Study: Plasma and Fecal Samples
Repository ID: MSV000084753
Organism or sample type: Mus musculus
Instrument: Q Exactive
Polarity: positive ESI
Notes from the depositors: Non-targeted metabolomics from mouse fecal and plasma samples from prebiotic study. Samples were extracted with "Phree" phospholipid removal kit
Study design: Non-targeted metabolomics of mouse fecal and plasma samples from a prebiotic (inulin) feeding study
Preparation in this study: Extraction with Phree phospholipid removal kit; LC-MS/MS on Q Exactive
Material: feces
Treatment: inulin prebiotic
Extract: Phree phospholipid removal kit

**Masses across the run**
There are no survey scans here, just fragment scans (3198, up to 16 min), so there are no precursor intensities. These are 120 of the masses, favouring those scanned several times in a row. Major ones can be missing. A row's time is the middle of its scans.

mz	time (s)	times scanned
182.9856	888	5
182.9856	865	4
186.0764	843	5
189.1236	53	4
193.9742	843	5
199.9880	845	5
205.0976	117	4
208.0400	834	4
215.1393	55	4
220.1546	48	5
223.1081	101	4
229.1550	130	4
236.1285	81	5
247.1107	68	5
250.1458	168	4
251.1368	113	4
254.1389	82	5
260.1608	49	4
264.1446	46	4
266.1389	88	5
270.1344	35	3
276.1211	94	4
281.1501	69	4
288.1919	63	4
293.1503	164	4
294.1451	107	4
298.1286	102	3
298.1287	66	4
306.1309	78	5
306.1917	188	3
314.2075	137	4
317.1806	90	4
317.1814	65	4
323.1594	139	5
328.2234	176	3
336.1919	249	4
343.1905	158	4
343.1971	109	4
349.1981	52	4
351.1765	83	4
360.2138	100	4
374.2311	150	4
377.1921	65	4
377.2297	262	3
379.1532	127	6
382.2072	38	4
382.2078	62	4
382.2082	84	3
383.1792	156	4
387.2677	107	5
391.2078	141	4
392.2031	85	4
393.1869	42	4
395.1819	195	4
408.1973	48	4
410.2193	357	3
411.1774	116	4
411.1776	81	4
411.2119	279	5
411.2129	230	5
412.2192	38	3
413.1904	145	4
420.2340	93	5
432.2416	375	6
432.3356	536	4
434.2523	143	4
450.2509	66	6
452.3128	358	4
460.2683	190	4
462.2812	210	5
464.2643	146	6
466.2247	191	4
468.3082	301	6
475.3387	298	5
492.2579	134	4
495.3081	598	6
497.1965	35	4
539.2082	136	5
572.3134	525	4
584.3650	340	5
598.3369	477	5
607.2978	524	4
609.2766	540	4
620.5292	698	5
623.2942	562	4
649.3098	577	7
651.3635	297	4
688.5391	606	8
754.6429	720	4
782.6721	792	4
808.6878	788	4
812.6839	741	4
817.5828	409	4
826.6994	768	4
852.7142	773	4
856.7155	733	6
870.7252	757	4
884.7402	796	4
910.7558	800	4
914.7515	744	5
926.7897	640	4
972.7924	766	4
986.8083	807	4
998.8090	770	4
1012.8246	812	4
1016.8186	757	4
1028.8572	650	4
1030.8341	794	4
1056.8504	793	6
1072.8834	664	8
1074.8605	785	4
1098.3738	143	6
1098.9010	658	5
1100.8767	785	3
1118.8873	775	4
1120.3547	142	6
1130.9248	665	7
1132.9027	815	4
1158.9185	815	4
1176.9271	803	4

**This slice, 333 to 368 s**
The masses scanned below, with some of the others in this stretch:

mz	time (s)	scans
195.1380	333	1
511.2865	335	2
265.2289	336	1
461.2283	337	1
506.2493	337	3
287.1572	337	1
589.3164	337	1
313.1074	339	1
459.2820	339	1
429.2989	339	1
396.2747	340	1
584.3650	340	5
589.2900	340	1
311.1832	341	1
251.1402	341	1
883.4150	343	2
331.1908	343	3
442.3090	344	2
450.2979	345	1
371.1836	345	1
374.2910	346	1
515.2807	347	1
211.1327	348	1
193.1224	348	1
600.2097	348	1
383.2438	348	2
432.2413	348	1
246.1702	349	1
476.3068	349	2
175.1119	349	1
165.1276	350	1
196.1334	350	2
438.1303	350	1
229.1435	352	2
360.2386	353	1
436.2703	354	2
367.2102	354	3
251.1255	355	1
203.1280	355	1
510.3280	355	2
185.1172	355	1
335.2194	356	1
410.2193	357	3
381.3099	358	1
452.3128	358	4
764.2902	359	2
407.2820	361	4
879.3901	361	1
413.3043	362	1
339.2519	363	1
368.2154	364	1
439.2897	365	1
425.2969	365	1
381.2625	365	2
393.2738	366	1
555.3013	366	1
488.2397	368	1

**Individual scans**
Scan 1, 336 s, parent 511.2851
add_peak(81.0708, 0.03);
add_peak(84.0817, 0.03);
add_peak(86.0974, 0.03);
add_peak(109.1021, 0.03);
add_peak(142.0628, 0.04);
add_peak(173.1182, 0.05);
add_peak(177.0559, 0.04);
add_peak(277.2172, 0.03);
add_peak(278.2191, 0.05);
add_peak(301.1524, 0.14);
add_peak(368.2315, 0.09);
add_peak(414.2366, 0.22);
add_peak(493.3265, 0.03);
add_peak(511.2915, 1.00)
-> By mass alone: 173.1182 C9H17O3+, 109.1021 C8H13+. No confident formula. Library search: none.

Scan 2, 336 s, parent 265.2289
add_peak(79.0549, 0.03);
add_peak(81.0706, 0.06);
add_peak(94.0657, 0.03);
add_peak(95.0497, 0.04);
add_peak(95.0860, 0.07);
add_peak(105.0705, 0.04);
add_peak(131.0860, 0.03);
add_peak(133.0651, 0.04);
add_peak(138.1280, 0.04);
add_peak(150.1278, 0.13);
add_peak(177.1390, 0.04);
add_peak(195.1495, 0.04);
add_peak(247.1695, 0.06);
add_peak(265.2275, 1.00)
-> By mass alone: 150.1278 C10H16N+, 138.1280 C9H16N+, 105.0705 C8H9+, 95.0860 C7H11+, 95.0497 C6H7O+, 94.0657 C6H8N+, 81.0706 C6H9+, 79.0549 C6H7+. No confident formula. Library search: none.

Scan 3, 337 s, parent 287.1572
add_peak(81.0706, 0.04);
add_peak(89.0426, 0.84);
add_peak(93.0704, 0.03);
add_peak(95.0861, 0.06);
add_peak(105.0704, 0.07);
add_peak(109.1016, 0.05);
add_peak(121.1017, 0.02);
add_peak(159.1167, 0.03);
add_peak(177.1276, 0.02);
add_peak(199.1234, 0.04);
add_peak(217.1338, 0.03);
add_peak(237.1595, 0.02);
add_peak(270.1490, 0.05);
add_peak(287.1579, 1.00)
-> By mass alone: 109.1016 C8H13+, 105.0704 C8H9+, 95.0861 C7H11+. Formula candidates: C17H23N2S+, score 0.38. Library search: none.

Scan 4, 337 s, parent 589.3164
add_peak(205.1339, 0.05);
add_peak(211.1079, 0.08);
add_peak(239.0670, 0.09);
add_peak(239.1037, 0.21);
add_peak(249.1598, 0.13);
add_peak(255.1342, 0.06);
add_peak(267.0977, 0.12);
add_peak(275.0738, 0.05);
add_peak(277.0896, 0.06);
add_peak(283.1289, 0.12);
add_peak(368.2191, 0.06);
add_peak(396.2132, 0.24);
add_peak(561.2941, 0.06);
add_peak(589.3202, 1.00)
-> No confident formula. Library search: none.

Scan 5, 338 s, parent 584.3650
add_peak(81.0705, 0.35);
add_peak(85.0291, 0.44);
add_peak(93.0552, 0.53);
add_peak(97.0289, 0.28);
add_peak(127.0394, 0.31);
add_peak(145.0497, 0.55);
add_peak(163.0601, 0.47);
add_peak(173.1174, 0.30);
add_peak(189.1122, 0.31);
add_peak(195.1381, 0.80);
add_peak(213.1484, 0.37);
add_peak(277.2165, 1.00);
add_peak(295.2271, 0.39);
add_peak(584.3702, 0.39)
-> Likely formula C27H50O12 ([M+NH4]+, ion C27H54NO12+).
Assigned peaks: m/z 584.3702 C27H54NO12+ (precursor) | m/z 295.2271 C18H31O3+ | m/z 277.2165 C18H29O2+ | m/z 213.1484 C12H21O3+ | m/z 195.1381 C12H19O2+ | m/z 189.1122 C9H17O4+ | m/z 173.1174 C9H17O3+ | m/z 163.0601 C6H11O5+ | m/z 145.0497 C6H9O4+ | m/z 127.0394 C6H7O3+ | m/z 97.0289 C5H5O2+ | m/z 93.0552 C3H9O3+ | m/z 85.0291 C4H5O2+ | m/z 81.0705 C6H9+

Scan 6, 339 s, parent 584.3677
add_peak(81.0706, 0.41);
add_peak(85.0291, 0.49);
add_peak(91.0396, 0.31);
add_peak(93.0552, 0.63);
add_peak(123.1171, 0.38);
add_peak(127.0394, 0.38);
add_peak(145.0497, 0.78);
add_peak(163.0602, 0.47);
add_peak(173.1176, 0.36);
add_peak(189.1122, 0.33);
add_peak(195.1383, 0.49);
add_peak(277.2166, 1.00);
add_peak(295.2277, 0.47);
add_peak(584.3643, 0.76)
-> Likely formula C27H50O12 ([M+NH4]+, ion C27H54NO12+).
Assigned peaks: m/z 584.3643 C27H54NO12+ (precursor) | m/z 295.2277 C18H31O3+ | m/z 277.2166 C18H29O2+ | m/z 195.1383 C12H19O2+ | m/z 189.1122 C9H17O4+ | m/z 173.1176 C9H17O3+ | m/z 163.0602 C6H11O5+ | m/z 145.0497 C6H9O4+ | m/z 127.0394 C6H7O3+ | m/z 123.1171 C9H15+ | m/z 93.0552 C3H9O3+ | m/z 91.0396 C3H7O3+ | m/z 85.0291 C4H5O2+ | m/z 81.0706 C6H9+

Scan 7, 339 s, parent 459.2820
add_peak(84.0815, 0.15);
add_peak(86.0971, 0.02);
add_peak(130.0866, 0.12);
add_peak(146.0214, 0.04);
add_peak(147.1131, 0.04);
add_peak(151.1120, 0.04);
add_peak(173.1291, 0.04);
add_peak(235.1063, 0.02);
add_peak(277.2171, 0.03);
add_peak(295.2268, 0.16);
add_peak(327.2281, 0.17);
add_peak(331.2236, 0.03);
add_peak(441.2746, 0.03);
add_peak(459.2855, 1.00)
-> By mass alone: 173.1291 C8H17N2O2+, 151.1120 C10H15O+, 147.1131 C6H15N2O2+, 130.0866 C6H12NO2+, 86.0971 C5H12N+, 84.0815 C5H10N+. Formula candidates: C21H39N4O7+, score 0.33. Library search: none.

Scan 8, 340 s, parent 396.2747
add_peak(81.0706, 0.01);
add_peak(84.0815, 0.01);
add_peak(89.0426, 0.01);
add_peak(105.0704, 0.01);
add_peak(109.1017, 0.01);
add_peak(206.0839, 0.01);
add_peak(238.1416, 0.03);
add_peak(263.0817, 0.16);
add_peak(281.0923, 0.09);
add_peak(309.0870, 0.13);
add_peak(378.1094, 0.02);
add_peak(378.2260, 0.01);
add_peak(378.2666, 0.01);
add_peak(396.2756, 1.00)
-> By mass alone: 84.0815 C5H10N+, 81.0706 C6H9+. No confident formula. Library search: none.

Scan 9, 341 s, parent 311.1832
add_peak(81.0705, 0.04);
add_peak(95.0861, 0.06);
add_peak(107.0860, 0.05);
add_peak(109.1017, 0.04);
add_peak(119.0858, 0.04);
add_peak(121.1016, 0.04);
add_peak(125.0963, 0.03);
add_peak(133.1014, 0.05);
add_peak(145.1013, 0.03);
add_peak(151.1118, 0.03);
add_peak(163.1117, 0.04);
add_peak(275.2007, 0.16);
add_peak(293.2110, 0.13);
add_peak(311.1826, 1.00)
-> Tentative composition C15H28NaO5+. The call may need more than this one scan.
Assigned peaks: m/z 311.1826 C15H28NaO5+ (precursor) | m/z 163.1117 C11H15O+ | m/z 151.1118 C10H15O+ | m/z 145.1013 C11H13+ | m/z 133.1014 C10H13+ | m/z 125.0963 C8H13O+ | m/z 121.1016 C9H13+ | m/z 119.0858 C9H11+ | m/z 109.1017 C8H13+ | m/z 107.0860 C8H11+ | m/z 95.0861 C7H11+ | m/z 81.0705 C6H9+
Possible structures for C15H28O5 [M+Na]+ (probability): 3-hydroxypentadecanedioic acid, O=C(O)CCCCCCCCCCCC(O)CC(=O)O: 10% | not listed: 90%

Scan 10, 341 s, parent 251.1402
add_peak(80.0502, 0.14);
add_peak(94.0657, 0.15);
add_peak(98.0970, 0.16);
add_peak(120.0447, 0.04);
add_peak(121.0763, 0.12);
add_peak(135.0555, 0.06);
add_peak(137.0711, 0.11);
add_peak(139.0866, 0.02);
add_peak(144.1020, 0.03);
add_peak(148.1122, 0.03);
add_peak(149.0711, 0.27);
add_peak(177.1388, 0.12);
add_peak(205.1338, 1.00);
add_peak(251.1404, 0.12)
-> Likely formula C13H18N2O3 ([M+H]+, ion C13H19N2O3+).
Assigned peaks: m/z 251.1404 C13H19N2O3+ (precursor) | m/z 205.1338 C12H17N2O+ | m/z 177.1388 C11H17N2+ | m/z 149.0711 C8H9N2O+ | m/z 137.0711 C7H9N2O+ | m/z 135.0555 C7H7N2O+ | m/z 121.0763 C7H9N2+ | m/z 98.0970 C6H12N+ | m/z 94.0657 C6H8N+ | m/z 80.0502 C5H6N+

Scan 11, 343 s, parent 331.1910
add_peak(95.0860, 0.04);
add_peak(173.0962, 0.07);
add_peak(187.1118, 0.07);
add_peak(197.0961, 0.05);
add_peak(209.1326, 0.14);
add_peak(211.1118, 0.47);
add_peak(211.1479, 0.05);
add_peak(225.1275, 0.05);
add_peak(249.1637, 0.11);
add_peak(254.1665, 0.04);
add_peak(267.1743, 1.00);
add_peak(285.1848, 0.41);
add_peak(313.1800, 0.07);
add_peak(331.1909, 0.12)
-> [M+H]+ of C20H26O4; a weak lead is 15-Hydroxy-7-oxodehydroabietic acid, CC(C)(O)c1ccc2c(c1)C(=O)CC1C(C)(C(=O)O)CCCC21C or something close to it. Likely class: Prenol lipids.
Assigned peaks: m/z 331.1909 C20H27O4+ (precursor) | m/z 313.1800 C20H25O3+ | m/z 285.1848 C19H25O2+ | m/z 267.1743 C19H23O+ | m/z 249.1637 C19H21+ | m/z 225.1275 C16H17O+ | m/z 211.1479 C16H19+ | m/z 211.1118 C15H15O+ | m/z 209.1326 C16H17+ | m/z 197.0961 C14H13O+ | m/z 187.1118 C13H15O+ | m/z 173.0962 C12H13O+ | m/z 95.0860 C7H11+
Possible structures for C20H26O4 [M+H]+ (probability): 15-Hydroxy-7-oxodehydroabietic acid, CC(C)(O)c1ccc2c(c1)C(=O)CC1C(C)(C(=O)O)CCCC21C: 25% | C=C(CO)c1ccc2c(c1)C(O)CC1C(C)(C(=O)O)CCCC21C: 12% | not listed: 63%

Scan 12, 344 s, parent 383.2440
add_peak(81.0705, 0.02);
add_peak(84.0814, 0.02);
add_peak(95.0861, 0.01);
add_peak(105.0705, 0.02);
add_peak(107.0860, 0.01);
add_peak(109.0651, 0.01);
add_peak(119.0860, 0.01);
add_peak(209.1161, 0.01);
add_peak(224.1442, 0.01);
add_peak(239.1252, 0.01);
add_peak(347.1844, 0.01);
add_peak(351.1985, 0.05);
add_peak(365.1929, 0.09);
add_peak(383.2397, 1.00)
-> By mass alone: 119.0860 C9H11+, 109.0651 C7H9O+, 107.0860 C8H11+, 105.0705 C8H9+, 95.0861 C7H11+, 84.0814 C5H10N+, 81.0705 C6H9+. No confident formula. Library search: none.

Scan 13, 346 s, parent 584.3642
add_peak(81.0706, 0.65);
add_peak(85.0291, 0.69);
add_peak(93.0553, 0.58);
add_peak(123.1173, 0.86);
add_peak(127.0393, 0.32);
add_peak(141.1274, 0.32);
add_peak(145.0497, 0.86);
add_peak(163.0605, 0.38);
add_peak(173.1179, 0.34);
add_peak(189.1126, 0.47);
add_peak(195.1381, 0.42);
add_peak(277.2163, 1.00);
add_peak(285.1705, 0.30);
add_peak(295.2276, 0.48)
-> Likely formula C27H50O12 ([M+NH4]+, ion C27H54NO12+).
Assigned peaks: m/z 295.2276 C18H31O3+ | m/z 285.1705 C15H25O5+ | m/z 277.2163 C18H29O2+ | m/z 195.1381 C12H19O2+ | m/z 189.1126 C9H17O4+ | m/z 173.1179 C9H17O3+ | m/z 163.0605 C6H11O5+ | m/z 145.0497 C6H9O4+ | m/z 141.1274 C9H17O+ | m/z 127.0393 C6H7O3+ | m/z 123.1173 C9H15+ | m/z 93.0553 C3H9O3+ | m/z 85.0291 C4H5O2+ | m/z 81.0706 C6H9+

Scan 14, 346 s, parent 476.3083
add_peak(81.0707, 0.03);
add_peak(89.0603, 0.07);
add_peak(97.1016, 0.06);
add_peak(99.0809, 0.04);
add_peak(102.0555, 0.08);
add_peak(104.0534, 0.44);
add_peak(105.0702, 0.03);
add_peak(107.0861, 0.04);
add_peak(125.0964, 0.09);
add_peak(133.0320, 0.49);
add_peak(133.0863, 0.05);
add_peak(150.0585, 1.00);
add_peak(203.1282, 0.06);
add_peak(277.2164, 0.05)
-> By mass alone: 133.0863 C6H13O3+, 125.0964 C8H13O+, 102.0555 C4H8NO2+, 97.1016 C7H13+, 89.0603 C4H9O2+. No confident formula. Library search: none.

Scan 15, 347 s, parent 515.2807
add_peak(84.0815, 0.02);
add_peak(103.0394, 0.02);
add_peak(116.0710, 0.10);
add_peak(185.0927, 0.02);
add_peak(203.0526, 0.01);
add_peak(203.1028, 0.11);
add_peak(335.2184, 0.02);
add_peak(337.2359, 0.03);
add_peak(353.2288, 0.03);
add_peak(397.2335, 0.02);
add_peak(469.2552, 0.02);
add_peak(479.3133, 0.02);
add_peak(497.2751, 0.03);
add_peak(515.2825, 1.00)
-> Precursor loses C6H10O5 to 353.2288, C6H12O6 to 335.2184. By mass alone: 116.0710 C5H10NO2+, 103.0394 C4H7O3+, 84.0815 C5H10N+. No confident formula. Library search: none.

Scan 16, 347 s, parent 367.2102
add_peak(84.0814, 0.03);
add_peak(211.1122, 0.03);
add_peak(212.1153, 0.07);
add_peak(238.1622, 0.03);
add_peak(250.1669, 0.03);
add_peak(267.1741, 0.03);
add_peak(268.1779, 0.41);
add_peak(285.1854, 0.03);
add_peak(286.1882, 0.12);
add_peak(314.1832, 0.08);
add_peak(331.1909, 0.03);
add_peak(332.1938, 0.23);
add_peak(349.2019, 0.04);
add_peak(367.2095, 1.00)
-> By mass alone: 84.0814 C5H10N+. No confident formula. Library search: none.

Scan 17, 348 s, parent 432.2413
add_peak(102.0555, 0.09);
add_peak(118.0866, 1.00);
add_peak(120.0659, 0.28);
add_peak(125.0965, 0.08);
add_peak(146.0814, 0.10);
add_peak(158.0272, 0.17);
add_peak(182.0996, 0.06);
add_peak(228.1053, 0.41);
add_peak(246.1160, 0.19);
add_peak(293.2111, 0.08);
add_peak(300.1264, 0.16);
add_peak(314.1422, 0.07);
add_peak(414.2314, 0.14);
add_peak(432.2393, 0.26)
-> Tentative composition C21H38NO6S+. This scan alone may not settle the call.
Assigned peaks: m/z 432.2393 C21H38NO6S+ (precursor) | m/z 414.2314 C21H36NO5S+ | m/z 314.1422 C15H24NO4S+ | m/z 300.1264 C14H22NO4S+ | m/z 293.2111 C18H29O3+ | m/z 246.1160 C11H20NO3S+ | m/z 228.1053 C11H18NO2S+ | m/z 182.0996 C10H16NS+ | m/z 158.0272 C6H8NO2S+ | m/z 146.0814 C6H12NO3+ | m/z 125.0965 C8H13O+ | m/z 120.0659 C4H10NO3+ | m/z 118.0866 C5H12NO2+ | m/z 102.0555 C4H8NO2+

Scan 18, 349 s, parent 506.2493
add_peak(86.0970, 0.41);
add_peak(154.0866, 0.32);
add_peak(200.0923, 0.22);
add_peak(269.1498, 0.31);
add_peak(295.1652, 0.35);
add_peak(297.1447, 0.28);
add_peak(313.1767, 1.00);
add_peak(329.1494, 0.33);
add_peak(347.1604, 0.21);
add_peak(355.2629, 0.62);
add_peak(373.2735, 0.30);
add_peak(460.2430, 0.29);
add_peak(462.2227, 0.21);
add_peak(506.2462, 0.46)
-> Precursor loses CH2O2 to 460.2430. Formula candidates: C25H36N3O8+, score 0.57. The first would be C25H35N3O8 as [M+H]+. Under C25H36N3O8+: peaks explained: 462.2227 C23H32N3O7+, 355.2629 C24H35O2+, 347.1604 C18H23N2O5+, 329.1494 C18H21N2O4+, 313.1767 C15H25N2O5+, 297.1447 C14H21N2O5+, 295.1652 C15H23N2O4+, 269.1498 C13H21N2O4+, 200.0923 C9H14NO4+, 154.0866 C8H12NO2+, 86.0970 C5H12N+. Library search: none.

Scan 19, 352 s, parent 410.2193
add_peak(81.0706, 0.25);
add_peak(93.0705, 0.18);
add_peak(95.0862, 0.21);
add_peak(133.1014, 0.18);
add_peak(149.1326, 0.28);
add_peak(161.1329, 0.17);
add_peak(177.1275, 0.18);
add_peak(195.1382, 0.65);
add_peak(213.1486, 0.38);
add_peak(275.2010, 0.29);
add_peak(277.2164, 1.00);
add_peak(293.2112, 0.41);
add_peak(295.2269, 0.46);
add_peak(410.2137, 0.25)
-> By mass alone: 161.1329 C12H17+, 149.1326 C11H17+, 133.1014 C10H13+, 95.0862 C7H11+, 93.0705 C7H9+, 81.0706 C6H9+. Formula candidates: C21H32NO7+, score 0.14. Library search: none.

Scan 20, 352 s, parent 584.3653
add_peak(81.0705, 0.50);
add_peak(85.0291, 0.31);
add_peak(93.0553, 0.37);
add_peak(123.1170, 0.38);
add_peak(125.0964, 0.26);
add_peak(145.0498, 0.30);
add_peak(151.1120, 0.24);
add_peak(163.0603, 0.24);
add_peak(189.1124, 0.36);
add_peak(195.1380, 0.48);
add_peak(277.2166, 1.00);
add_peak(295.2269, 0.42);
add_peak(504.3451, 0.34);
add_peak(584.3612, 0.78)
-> By mass alone: 151.1120 C10H15O+, 125.0964 C8H13O+, 123.1170 C9H15+, 93.0553 C3H9O3+, 85.0291 C4H5O2+, 81.0705 C6H9+. No confident formula. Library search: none.

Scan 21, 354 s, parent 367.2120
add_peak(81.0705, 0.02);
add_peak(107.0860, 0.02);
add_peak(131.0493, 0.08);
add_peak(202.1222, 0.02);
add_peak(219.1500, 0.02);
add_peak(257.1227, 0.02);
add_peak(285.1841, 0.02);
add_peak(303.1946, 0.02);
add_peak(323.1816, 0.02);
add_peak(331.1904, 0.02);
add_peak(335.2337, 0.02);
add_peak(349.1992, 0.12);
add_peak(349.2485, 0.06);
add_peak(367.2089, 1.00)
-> Precursor loses 2 H2O to 331.1904. By mass alone: 107.0860 C8H11+, 81.0705 C6H9+. No confident formula. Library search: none.

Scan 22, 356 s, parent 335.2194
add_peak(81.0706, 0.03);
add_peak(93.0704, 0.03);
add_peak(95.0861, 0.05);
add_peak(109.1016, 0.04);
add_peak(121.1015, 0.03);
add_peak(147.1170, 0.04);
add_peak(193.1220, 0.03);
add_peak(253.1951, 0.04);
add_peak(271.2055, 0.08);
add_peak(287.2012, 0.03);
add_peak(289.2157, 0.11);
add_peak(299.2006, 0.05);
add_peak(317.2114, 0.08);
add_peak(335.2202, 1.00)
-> Likely formula C18H32O4 ([M+Na]+, ion C18H32NaO4+). Another ion of the same compound would help confirm this.
Assigned peaks: m/z 335.2202 C18H32NaO4+ (precursor) | m/z 289.2157 C17H30NaO2+ | m/z 193.1220 C12H17O2+ | m/z 147.1170 C11H15+ | m/z 121.1015 C9H13+ | m/z 109.1016 C8H13+ | m/z 95.0861 C7H11+ | m/z 93.0704 C7H9+ | m/z 81.0706 C6H9+

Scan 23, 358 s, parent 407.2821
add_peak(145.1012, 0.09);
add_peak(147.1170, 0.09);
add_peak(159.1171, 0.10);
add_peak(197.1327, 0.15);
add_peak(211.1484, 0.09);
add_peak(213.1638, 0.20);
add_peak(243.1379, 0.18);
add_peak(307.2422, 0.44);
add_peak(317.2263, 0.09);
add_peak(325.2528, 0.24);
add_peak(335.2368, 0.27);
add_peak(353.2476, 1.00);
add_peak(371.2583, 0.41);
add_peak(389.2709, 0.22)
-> Precursor loses H2O to 389.2709. By mass alone: 159.1171 C12H15+, 147.1170 C11H15+, 145.1012 C11H13+. No confident formula. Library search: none.

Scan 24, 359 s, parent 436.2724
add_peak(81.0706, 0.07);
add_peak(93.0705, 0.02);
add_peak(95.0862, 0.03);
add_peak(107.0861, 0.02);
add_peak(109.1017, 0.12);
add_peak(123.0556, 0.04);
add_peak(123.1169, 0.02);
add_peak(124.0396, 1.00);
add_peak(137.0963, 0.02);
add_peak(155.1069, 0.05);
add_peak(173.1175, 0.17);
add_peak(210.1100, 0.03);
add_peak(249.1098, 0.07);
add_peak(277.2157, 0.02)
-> By mass alone: 173.1175 C9H17O3+, 155.1069 C9H15O2+, 124.0396 C6H6NO2+, 109.1017 C8H13+, 81.0706 C6H9+. Formula candidates: C21H42NO6S+, score 0.27. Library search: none.

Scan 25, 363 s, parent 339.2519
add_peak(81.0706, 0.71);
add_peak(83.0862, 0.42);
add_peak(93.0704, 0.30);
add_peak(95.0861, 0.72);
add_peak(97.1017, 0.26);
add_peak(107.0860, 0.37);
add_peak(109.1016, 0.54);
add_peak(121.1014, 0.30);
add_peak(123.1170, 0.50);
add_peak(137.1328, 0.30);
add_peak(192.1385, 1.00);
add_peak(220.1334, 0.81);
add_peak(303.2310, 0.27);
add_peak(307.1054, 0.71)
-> Likely formula C20H34O4 ([M+H]+, ion C20H35O4+). This scan alone may not settle the call.
Assigned peaks: m/z 137.1328 C10H17+ | m/z 123.1170 C9H15+ | m/z 121.1014 C9H13+ | m/z 109.1016 C8H13+ | m/z 107.0860 C8H11+ | m/z 97.1017 C7H13+ | m/z 95.0861 C7H11+ | m/z 93.0704 C7H9+ | m/z 83.0862 C6H11+ | m/z 81.0706 C6H9+

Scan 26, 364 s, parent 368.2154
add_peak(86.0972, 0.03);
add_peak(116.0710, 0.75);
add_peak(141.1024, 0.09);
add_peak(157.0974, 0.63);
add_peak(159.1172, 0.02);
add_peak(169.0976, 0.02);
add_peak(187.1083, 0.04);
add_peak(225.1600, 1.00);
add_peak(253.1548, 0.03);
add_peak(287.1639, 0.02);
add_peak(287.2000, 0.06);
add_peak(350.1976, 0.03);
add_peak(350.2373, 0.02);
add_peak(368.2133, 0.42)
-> By mass alone: 157.0974 C7H13N2O2+, 141.1024 C7H13N2O+, 116.0710 C5H10NO2+. No confident formula. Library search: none.

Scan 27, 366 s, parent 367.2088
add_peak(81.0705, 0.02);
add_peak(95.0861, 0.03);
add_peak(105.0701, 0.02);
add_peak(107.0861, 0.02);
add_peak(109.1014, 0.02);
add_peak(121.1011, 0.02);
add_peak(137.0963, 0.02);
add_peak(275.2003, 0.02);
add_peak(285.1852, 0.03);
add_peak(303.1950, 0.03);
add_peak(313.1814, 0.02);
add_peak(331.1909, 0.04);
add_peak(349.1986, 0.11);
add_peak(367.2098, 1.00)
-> Precursor loses H2O to 349.1986. By mass alone: 137.0963 C9H13O+, 121.1011 C9H13+, 109.1014 C8H13+, 107.0861 C8H11+, 105.0701 C8H9+, 95.0861 C7H11+, 81.0705 C6H9+. No confident formula. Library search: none.

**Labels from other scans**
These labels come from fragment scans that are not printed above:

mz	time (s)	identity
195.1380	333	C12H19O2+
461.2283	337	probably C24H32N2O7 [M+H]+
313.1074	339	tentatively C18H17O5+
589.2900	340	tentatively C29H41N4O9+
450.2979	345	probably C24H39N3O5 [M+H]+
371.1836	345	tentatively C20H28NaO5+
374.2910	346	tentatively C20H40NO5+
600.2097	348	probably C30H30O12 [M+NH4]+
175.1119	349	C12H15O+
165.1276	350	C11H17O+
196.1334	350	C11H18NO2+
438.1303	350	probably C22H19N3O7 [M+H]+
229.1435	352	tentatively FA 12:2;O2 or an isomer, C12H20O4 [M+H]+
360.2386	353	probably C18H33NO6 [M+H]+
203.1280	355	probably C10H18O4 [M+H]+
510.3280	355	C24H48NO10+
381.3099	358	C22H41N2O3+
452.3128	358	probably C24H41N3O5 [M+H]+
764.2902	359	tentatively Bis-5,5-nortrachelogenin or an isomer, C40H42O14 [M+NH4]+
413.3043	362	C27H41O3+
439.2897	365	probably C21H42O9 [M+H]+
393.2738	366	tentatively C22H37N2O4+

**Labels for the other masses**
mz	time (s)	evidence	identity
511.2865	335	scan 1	unknown
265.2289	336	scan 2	unknown
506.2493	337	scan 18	unknown
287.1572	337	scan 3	unknown
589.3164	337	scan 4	unknown
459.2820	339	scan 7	unknown
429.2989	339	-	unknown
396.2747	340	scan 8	unknown
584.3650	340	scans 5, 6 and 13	probably C27H50O12 [M+NH4]+
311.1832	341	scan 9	tentatively C15H28NaO5+
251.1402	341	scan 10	probably C13H18N2O3 [M+H]+
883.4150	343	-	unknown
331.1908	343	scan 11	tentatively 15-Hydroxy-7-oxodehydroabietic acid or an isomer, C20H26O4 [M+H]+
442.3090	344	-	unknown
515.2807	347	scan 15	unknown
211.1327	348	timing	probably [M+H-H2O]+ of the molecule that gives 229.1435 (tentatively FA 12:2;O2 or an isomer)
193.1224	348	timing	probably [M+H-2H2O]+ of the molecule that gives 229.1435 (tentatively FA 12:2;O2 or an isomer)
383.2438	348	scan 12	unknown
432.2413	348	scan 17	tentatively C21H38NO6S+
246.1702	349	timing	probably [M+NH4]+ of the molecule that gives 229.1435 (tentatively FA 12:2;O2 or an isomer)
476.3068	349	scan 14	unknown
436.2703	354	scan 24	unknown
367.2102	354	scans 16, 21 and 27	unknown
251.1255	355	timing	probably [M+Na]+ of the molecule that gives 229.1435 (tentatively FA 12:2;O2 or an isomer)
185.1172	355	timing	probably [M+H-H2O]+ of the molecule that gives 203.1280 (C10H18O4)
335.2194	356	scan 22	probably C18H32O4 [M+Na]+
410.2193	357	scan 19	unknown
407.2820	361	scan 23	unknown
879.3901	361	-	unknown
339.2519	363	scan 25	probably C20H34O4 [M+H]+
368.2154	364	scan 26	unknown
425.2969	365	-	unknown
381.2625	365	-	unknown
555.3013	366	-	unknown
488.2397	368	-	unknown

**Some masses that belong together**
- At 352 s, 5 masses probably come from one molecule, tentatively FA 12:2;O2 or an isomer (C12H20O4): 229.1435 [M+H]+, 251.1255 [M+Na]+, 246.1702 [M+NH4]+, 211.1327 [M+H-H2O]+ and 193.1224 [M+H-2H2O]+.
- At 355 s, 2 masses probably come from one molecule, C10H18O4: 203.1280 [M+H]+ and 185.1172 [M+H-H2O]+.